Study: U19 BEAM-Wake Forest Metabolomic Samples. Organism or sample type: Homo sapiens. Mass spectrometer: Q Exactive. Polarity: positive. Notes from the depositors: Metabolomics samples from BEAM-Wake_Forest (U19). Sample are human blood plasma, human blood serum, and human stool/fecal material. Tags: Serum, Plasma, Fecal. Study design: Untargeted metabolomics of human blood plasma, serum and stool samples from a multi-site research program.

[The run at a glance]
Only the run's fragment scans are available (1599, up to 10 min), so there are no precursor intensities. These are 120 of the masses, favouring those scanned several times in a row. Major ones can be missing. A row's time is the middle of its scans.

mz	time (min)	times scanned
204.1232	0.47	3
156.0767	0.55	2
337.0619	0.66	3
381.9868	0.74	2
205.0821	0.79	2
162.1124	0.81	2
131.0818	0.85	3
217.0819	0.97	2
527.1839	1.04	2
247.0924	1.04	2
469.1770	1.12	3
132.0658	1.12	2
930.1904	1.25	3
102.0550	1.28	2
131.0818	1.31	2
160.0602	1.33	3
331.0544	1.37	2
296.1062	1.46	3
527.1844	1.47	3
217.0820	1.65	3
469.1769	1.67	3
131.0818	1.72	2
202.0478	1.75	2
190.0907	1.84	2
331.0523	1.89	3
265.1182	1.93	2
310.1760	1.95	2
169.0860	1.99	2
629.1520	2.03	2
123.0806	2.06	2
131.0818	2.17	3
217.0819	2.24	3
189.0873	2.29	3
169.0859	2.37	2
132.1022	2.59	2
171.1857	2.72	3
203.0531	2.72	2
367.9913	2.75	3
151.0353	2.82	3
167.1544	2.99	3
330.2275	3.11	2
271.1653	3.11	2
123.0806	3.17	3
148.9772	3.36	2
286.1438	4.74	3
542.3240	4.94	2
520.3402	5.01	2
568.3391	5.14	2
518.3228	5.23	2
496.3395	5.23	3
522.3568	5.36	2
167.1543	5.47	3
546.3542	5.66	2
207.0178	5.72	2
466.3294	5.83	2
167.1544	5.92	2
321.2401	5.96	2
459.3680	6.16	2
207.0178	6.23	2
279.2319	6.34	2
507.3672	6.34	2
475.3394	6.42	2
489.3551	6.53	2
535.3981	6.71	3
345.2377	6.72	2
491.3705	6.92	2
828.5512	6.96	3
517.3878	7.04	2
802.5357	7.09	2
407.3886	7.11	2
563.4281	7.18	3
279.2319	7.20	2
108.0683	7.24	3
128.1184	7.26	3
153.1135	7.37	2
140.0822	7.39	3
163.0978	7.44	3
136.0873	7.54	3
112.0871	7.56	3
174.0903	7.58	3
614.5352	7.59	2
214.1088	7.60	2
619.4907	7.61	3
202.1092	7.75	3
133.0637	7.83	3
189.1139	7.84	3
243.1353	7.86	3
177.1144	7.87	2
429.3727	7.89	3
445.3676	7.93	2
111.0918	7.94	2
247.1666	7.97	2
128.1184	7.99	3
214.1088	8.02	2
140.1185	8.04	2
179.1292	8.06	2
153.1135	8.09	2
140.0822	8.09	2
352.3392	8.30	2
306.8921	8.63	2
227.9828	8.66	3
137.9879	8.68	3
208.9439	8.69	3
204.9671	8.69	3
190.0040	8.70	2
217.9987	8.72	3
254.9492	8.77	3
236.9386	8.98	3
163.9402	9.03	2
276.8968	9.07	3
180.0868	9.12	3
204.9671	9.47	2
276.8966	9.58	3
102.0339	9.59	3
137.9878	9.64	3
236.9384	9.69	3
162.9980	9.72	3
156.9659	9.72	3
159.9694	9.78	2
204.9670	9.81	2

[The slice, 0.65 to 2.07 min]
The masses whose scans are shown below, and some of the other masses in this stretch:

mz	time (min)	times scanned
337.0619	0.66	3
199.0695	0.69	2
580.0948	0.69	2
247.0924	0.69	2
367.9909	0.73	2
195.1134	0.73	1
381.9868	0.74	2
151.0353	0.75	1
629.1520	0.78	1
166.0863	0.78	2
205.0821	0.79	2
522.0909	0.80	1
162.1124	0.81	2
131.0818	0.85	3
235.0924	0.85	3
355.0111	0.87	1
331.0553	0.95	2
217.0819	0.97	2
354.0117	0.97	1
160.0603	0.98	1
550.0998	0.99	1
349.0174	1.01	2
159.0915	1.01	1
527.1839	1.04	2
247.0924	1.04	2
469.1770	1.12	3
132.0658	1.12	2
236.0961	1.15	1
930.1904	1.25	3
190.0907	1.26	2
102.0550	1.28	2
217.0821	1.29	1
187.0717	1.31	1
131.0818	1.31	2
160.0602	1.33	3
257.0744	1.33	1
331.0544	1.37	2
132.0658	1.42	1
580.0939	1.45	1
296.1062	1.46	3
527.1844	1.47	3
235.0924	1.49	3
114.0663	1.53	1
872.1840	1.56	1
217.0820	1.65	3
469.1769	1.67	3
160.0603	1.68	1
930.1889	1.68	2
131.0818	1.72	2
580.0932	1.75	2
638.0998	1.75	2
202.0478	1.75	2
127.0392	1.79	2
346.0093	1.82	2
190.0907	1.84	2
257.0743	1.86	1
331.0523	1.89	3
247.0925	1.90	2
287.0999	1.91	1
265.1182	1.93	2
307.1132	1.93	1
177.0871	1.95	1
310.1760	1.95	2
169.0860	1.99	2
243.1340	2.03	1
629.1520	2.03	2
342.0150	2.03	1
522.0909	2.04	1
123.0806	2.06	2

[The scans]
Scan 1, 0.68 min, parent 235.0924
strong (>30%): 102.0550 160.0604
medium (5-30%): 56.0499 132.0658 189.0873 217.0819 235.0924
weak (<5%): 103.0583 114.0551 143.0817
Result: Likely Ethylenediaminetriacetic acid, O=C(O)CNCCN(CC(=O)O)CC(=O)O (C8H14N2O6, [M+H]+). Estimated probability 0.71. Likely class: Carboxylic acids and derivatives.
Assigned peaks:
  235.0924 C8H15N2O6+ (precursor)
  217.0819 C8H13N2O5+ (H2O lost)
  189.0873 C7H13N2O4+ (CH2O2 lost)
  160.0604 C6H10NO4+ from *CCN(CC(=O)O)CC(=O)O
  132.0658 C5H10NO3+
  102.0550 C4H8NO2+ from *CCNCC(=O)O
  56.0499 C3H6N+
Possible structures for C8H14N2O6 [M+H]+ (probability):
  Ethylenediaminetriacetic acid, O=C(O)CNCCN(CC(=O)O)CC(=O)O: 0.71
  something else: 0.29

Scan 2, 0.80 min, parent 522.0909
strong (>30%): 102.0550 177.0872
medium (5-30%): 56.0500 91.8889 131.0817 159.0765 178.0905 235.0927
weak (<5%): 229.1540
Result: Low-mass fragments fit 159.0765 C6H11N2O3+, 131.0817 C5H11N2O2+, 102.0550 C4H8NO2+, 56.0500 C3H6N+.

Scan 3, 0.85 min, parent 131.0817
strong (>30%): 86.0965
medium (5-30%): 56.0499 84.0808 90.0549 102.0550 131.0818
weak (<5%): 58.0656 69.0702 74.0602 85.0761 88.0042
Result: Likely formula C5H10N2O2 ([M+H]+, ion C5H11N2O2+). Some main peaks are unassigned, so the spectrum may be mixed.

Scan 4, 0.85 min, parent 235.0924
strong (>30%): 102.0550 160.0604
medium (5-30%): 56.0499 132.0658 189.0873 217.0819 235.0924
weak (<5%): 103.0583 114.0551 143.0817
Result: Likely Ethylenediaminetriacetic acid, O=C(O)CNCCN(CC(=O)O)CC(=O)O (C8H14N2O6, [M+H]+). Estimated probability 0.71. Likely class: Carboxylic acids and derivatives.
Assigned peaks:
  235.0924 C8H15N2O6+ (precursor)
  217.0819 C8H13N2O5+ (H2O lost)
  189.0873 C7H13N2O4+ (CH2O2 lost)
  160.0604 C6H10NO4+ from *CCN(CC(=O)O)CC(=O)O
  132.0658 C5H10NO3+
  102.0550 C4H8NO2+ from *CCNCC(=O)O
  56.0499 C3H6N+
Possible structures for C8H14N2O6 [M+H]+ (probability):
  Ethylenediaminetriacetic acid, O=C(O)CNCCN(CC(=O)O)CC(=O)O: 0.71
  something else: 0.29

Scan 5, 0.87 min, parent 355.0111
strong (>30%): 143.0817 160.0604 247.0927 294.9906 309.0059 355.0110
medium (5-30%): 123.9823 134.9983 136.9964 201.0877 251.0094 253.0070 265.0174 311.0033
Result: Neutral losses: CH2O2 to 309.0059, C2H4O2 to 294.9906. Low-mass fragments fit 143.0817 C6H11N2O2+.

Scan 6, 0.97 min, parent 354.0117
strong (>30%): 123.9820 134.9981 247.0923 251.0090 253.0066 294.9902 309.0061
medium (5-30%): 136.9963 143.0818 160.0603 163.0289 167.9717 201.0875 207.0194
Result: Likely iron adduct ion: FeC10H15N2O7Na+. Estimated probability 0.53.

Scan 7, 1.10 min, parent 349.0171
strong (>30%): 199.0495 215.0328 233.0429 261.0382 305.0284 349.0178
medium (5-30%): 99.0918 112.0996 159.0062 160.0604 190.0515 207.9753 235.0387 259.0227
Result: Neutral losses: CO2 to 305.0284. Low-mass fragments fit 99.0918 C5H11N2+.

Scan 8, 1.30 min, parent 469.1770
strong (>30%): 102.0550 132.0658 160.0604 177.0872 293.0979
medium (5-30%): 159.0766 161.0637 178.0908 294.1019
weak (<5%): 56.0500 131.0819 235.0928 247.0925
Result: Tentative composition C16H29N4O12+. Another ion of the same compound would help confirm this. Estimated probability 0.71.
Assigned peaks:
  293.0979 C10H17N2O8+
  235.0928 C8H15N2O6+
  177.0872 C6H13N2O4+
  160.0604 C6H10NO4+
  159.0766 C6H11N2O3+
  132.0658 C5H10NO3+
  131.0819 C5H11N2O2+
  102.0550 C4H8NO2+
  56.0500 C3H6N+

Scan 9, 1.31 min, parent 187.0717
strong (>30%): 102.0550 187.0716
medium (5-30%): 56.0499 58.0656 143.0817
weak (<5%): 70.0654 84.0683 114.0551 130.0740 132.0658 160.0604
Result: Tentative composition C7H11N2O4+. Estimated probability 0.60.
Assigned peaks:
  187.0716 C7H11N2O4+ (precursor)
  160.0604 C6H10NO4+ (HCN lost)
  143.0817 C6H11N2O2+ (CO2 lost)
  132.0658 C5H10NO3+ (C2HNO lost)
  114.0551 C5H8NO2+ (C2H3NO2 lost)
  102.0550 C4H8NO2+ (C3H3NO2 lost)
  70.0654 C4H8N+
  58.0656 C3H8N+
  56.0499 C3H6N+
Possible structures for C7H11N2O4 [M]+ (probability):
  O=C(O)C[N+]1(CC(=O)O)C=NCC1: 0.11
  something else: 0.89

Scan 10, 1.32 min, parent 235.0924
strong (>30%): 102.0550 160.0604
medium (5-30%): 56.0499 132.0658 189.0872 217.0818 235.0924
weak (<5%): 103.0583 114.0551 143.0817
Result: Likely Ethylenediaminetriacetic acid, O=C(O)CNCCN(CC(=O)O)CC(=O)O (C8H14N2O6, [M+H]+). Estimated probability 0.71. Likely class: Carboxylic acids and derivatives.
Assigned peaks:
  235.0924 C8H15N2O6+ (precursor)
  217.0818 C8H13N2O5+ (H2O lost)
  189.0872 C7H13N2O4+ (CH2O2 lost)
  160.0604 C6H10NO4+ from *CCN(CC(=O)O)CC(=O)O
  132.0658 C5H10NO3+
  102.0550 C4H8NO2+ from *CCNCC(=O)O
  56.0499 C3H6N+
Possible structures for C8H14N2O6 [M+H]+ (probability):
  Ethylenediaminetriacetic acid, O=C(O)CNCCN(CC(=O)O)CC(=O)O: 0.71
  something else: 0.29

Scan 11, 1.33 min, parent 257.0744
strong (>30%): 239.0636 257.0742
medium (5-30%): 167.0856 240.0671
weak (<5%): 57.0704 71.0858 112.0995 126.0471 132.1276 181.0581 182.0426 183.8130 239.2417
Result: Likely formula C14H12N2OS ([M+H]+, ion C14H13N2OS+). This scan alone may not settle the call. Estimated probability 0.85.
Assigned peaks:
  257.0742 C14H13N2OS+ (precursor)
  239.0636 C14H11N2S+ (H2O lost)
  167.0856 C13H11+ (CH2N2OS lost)
Possible structures for C14H12N2OS [M+H]+ (probability):
  [2-amino-5-(1,3-benzothiazol-2-yl)phenyl]methanol, Nc1ccc(-c2nc3ccccc3s2)cc1CO: 0.08
  OCc1nc2ccc(Sc3ccccc3)cc2[nH]1 (in silico): 0.07
  something else: 0.85

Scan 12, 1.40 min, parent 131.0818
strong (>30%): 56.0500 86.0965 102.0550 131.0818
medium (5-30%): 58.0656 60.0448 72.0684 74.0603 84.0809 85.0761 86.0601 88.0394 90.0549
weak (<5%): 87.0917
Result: Likely formula C5H10N2O2 ([M+H]+, ion C5H11N2O2+). Estimated probability 0.73. Likely class: Carboxylic acids and derivatives.
Assigned peaks:
  131.0818 C5H11N2O2+ (precursor)
  102.0550 C4H8NO2+ (CH3N lost)
  90.0549 C3H8NO2+ (C2H3N lost)
  88.0394 C3H6NO2+ (C2H5N lost)
  87.0917 C4H11N2+ (CO2 lost)
  86.0601 C4H8NO+ (CH3NO lost)
  85.0761 C4H9N2+ (CH2O2 lost)
  74.0603 C3H8NO+ (C2H3NO lost)
  60.0448 C2H6NO+ (C3H5NO lost)
  58.0656 C3H8N+ (C2H3NO2 lost)
  56.0500 C3H6N+ (C2H5NO2 lost)

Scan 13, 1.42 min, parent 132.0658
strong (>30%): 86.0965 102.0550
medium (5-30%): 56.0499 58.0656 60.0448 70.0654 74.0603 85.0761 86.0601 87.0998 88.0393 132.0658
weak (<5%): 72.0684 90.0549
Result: Tentative composition C5H10NO3+. Estimated probability 0.60.
Assigned peaks:
  132.0658 C5H10NO3+ (precursor)
  102.0550 C4H8NO2+ (CH2O lost)
  90.0549 C3H8NO2+ (C2H2O lost)
  88.0393 C3H6NO2+ (C2H4O lost)
  86.0601 C4H8NO+ (CH2O2 lost)
  74.0603 C3H8NO+ (C2H2O2 lost)
  70.0654 C4H8N+ (CH2O3 lost)
  60.0448 C2H6NO+ (C3H4O2 lost)
  58.0656 C3H8N+ (C2H2O3 lost)
  56.0499 C3H6N+ (C2H4O3 lost)

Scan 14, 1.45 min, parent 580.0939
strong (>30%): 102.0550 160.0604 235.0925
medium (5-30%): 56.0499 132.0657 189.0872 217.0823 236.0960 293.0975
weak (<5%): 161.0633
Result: Tentative formulas, best first: C16H28N3O16P2+, score 0.55. If right, neutral C16H27N3O16P2, [M+H]+. If C16H28N3O16P2+: fragment formulas: 235.0925 C8H15N2O6+, 217.0823 C8H13N2O5+, 189.0872 C7H13N2O4+, 160.0604 C6H10NO4+, 132.0657 C5H10NO3+, 102.0550 C4H8NO2+, 56.0499 C3H6N+.

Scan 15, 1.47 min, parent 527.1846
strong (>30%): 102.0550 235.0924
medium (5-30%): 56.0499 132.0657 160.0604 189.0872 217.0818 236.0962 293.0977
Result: Low-mass fragments fit 160.0604 C6H10NO4+, 132.0657 C5H10NO3+, 102.0550 C4H8NO2+, 56.0499 C3H6N+.

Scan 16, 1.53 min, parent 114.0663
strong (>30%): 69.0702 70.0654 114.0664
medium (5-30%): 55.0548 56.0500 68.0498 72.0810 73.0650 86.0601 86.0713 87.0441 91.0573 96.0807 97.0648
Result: Likely formula C4H7N3O ([M+H]+, ion C4H8N3O+).

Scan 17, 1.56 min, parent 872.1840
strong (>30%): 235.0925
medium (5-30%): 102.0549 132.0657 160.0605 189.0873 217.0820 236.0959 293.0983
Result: Low-mass fragments fit 160.0605 C6H10NO4+, 132.0657 C5H10NO3+, 102.0549 C4H8NO2+.

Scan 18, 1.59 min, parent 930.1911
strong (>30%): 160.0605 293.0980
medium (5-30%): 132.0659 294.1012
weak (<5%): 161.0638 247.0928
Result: Low-mass fragments fit 160.0605 C6H10NO4+, 132.0659 C5H10NO3+.

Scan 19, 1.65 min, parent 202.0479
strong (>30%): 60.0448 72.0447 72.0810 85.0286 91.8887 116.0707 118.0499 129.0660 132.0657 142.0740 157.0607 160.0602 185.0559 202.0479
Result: Tentative composition C9H9NNaO3+. Another ion of the same compound would help confirm this. Some main peaks are unassigned, so the spectrum may be mixed.

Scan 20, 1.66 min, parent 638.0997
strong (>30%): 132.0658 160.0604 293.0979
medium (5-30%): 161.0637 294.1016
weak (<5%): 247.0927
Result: Low-mass fragments fit 160.0604 C6H10NO4+, 132.0658 C5H10NO3+.

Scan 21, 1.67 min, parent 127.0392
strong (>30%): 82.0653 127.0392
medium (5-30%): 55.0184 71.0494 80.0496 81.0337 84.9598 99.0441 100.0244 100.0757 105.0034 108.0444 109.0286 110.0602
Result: Composition C6H7O3+; not identified further. This scan alone may not settle the call.

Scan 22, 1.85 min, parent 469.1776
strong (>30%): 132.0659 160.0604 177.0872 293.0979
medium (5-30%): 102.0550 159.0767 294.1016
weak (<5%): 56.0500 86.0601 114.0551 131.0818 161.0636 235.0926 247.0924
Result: [2M+H]+ of C8H14N2O6; best candidate, uncertain: Ethylenediaminetriacetic acid, O=C(O)CNCCN(CC(=O)O)CC(=O)O. Estimated probability 0.63. Likely class: Carboxylic acids and derivatives. Another ion of the same compound would help confirm this.
Assigned peaks:
  293.0979 C10H17N2O8+
  247.0924 C9H15N2O6+
  235.0926 C8H15N2O6+
  177.0872 C6H13N2O4+
  160.0604 C6H10NO4+
  159.0767 C6H11N2O3+
  132.0659 C5H10NO3+
  102.0550 C4H8NO2+
  56.0500 C3H6N+

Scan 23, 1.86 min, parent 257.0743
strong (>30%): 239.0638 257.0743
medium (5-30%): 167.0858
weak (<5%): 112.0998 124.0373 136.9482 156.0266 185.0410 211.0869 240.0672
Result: [M+Na]+ of C8H14N2O6; best candidate, uncertain: Ethylenediaminetriacetic acid, O=C(O)CNCCN(CC(=O)O)CC(=O)O. Estimated probability 0.68. Likely class: Carboxylic acids and derivatives. This scan alone may not settle the call.
Assigned peaks:
  257.0743 C8H14N2NaO6+ (precursor)
  239.0638 C8H12N2NaO5+ (H2O lost)
  156.0266 C4H7NNaO4+
Possible structures for C8H14N2O6 [M+Na]+ (probability):
  Ethylenediaminetriacetic acid, O=C(O)CNCCN(CC(=O)O)CC(=O)O: 0.68
  something else: 0.32

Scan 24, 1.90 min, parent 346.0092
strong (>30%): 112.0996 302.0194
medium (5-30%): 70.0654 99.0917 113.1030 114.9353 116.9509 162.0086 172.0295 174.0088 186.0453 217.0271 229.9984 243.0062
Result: Neutral losses: CO2 to 302.0194. Low-mass fragments fit 99.0917 C5H11N2+, 70.0654 C4H8N+.

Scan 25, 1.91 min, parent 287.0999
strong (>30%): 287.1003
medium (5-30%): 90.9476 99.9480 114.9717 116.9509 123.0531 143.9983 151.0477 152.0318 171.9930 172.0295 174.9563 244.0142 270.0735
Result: Composition C13H16N2NaO4+; not identified further.

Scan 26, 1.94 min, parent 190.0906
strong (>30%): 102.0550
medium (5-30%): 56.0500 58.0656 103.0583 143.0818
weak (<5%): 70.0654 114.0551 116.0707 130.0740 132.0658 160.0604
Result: [M+H]+ of C7H12N2O4; best candidate, uncertain: 2-[3-(carboxymethyl)imidazolidin-1-yl]acetic acid, O=C(O)CN1CCN(CC(=O)O)C1. Estimated probability 0.58. Likely class: Carboxylic acids and derivatives. The selected precursor is its M+1 isotope peak.

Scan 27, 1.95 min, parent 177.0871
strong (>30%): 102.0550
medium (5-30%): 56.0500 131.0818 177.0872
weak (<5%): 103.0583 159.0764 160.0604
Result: Likely Ethylenediaminediacetic acid, O=C(O)CNCCNCC(=O)O (C6H12N2O4, [M+H]+). Estimated probability 0.72. Likely class: Carboxylic acids and derivatives.
Assigned peaks:
  177.0872 C6H13N2O4+ (precursor)
  159.0764 C6H11N2O3+ (H2O lost)
  131.0818 C5H11N2O2+ (CH2O2 lost)
  102.0550 C4H8NO2+ from *CCNCC(=O)O
  56.0500 C3H6N+
Possible structures for C6H12N2O4 [M+H]+ (probability):
  Ethylenediaminediacetic acid, O=C(O)CNCCNCC(=O)O: 0.72
  2-[2-aminoethyl(carboxymethyl)amino]acetic acid, NCCN(CC(=O)O)CC(=O)O: 0.11
  something else: 0.17

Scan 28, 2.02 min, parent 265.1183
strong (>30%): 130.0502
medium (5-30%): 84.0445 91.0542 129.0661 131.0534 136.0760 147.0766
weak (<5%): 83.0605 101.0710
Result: Phenylacetylglutamine, C13H16N2O4, [M+H]+, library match (level 2). SMILES NC(=O)CCC(NC(=O)Cc1ccccc1)C(=O)O. Belongs to Organic acids and derivatives > Carboxylic acids and derivatives.
Assigned peaks:
  147.0766 C5H11N2O3+ from *NC(CCC(N)=O)C(=O)O
  136.0760 C8H10NO+ from *NC(=O)Cc1ccccc1
  130.0502 C5H8NO3+ from *C(CCC(N)=O)C(=O)O
  129.0661 C5H9N2O2+
  101.0710 C4H9N2O+
  91.0542 C7H7+ benzyl/tropylium
  84.0445 C4H6NO+
  83.0605 C4H7N2+

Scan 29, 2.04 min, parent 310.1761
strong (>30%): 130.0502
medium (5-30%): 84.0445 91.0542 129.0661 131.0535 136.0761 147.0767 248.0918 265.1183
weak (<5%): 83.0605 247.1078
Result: Tentative composition C15H24N3O4+. Estimated probability 0.89. Likely class: Carboxylic acids and derivatives.
Assigned peaks:
  265.1183 C13H17N2O4+ (C2H7N lost)
  147.0767 C5H11N2O3+
  136.0761 C8H10NO+
  130.0502 C5H8NO3+
  129.0661 C5H9N2O2+
  91.0542 C7H7+
  84.0445 C4H6NO+

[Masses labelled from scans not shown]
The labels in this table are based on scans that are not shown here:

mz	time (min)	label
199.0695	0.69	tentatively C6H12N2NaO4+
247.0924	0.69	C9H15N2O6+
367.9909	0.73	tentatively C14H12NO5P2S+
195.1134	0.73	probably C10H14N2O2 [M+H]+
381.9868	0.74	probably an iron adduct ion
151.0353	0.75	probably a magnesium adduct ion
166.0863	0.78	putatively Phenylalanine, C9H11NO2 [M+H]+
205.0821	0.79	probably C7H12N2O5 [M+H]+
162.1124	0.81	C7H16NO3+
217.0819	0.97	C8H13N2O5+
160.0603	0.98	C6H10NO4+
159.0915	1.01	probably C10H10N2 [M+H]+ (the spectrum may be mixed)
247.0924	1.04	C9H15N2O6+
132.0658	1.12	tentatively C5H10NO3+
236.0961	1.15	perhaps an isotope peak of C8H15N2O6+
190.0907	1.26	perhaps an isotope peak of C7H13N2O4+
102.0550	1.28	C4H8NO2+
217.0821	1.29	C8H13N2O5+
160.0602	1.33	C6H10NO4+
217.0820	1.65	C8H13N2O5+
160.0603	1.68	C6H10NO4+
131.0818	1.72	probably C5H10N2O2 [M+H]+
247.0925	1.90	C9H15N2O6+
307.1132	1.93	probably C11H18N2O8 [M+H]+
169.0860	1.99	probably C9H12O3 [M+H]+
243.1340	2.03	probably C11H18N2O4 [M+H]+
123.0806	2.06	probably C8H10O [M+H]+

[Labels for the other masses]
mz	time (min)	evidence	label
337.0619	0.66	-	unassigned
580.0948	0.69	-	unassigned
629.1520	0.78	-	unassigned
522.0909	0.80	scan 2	unassigned
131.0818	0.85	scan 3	probably C5H10N2O2 [M+H]+ (the spectrum may be mixed)
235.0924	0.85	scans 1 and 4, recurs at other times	likely Ethylenediaminetriacetic acid, C8H14N2O6 [M+H]+ (perhaps background, or a peak's tail)
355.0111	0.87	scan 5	unassigned
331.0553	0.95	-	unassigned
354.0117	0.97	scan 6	probably an iron adduct ion
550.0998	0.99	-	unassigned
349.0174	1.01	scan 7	unassigned
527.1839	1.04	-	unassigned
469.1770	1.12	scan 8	tentatively C16H29N4O12+
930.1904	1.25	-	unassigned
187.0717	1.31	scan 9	tentatively C7H11N2O4+
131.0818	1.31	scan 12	probably C5H10N2O2 [M+H]+
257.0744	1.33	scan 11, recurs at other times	probably C14H12N2OS [M+H]+ (perhaps background, or a peak's tail)
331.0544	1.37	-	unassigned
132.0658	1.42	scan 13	tentatively C5H10NO3+
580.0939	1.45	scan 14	unassigned
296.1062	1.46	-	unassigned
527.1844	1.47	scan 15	unassigned
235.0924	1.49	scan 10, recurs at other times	likely Ethylenediaminetriacetic acid, C8H14N2O6 [M+H]+ (perhaps background, or a peak's tail)
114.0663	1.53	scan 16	probably C4H7N3O [M+H]+
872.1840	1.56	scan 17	unassigned
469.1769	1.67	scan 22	tentatively Ethylenediaminetriacetic acid, C8H14N2O6 [2M+H]+
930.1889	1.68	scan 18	unassigned
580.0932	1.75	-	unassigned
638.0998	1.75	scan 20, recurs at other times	unassigned (perhaps background, or a peak's tail)
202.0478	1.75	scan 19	tentatively C9H9NNaO3+ (the spectrum may be mixed)
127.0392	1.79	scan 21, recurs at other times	probably C6H7O3+ (perhaps background, or a peak's tail)
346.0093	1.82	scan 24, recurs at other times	unassigned (perhaps background, or a peak's tail)
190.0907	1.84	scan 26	perhaps an isotope peak of C7H13N2O4+
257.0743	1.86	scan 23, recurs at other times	tentatively Ethylenediaminetriacetic acid, C8H14N2O6 [M+Na]+ (perhaps background, or a peak's tail)
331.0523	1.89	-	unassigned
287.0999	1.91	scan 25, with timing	probably [M+Na]+ of the molecule that gives 265.1182 (putatively Phenylacetylglutamine)
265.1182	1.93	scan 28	putatively Phenylacetylglutamine, C13H16N2O4 [M+H]+
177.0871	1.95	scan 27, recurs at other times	likely Ethylenediaminediacetic acid, C6H12N2O4 [M+H]+ (perhaps background, or a peak's tail)
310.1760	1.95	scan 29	tentatively C15H24N3O4+
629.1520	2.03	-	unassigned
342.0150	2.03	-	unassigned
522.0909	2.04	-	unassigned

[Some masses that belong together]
- At 1.93 min, 2 masses probably come from one molecule, putatively Phenylacetylglutamine (C13H16N2O4): 265.1182 [M+H]+ and 287.0999 [M+Na]+.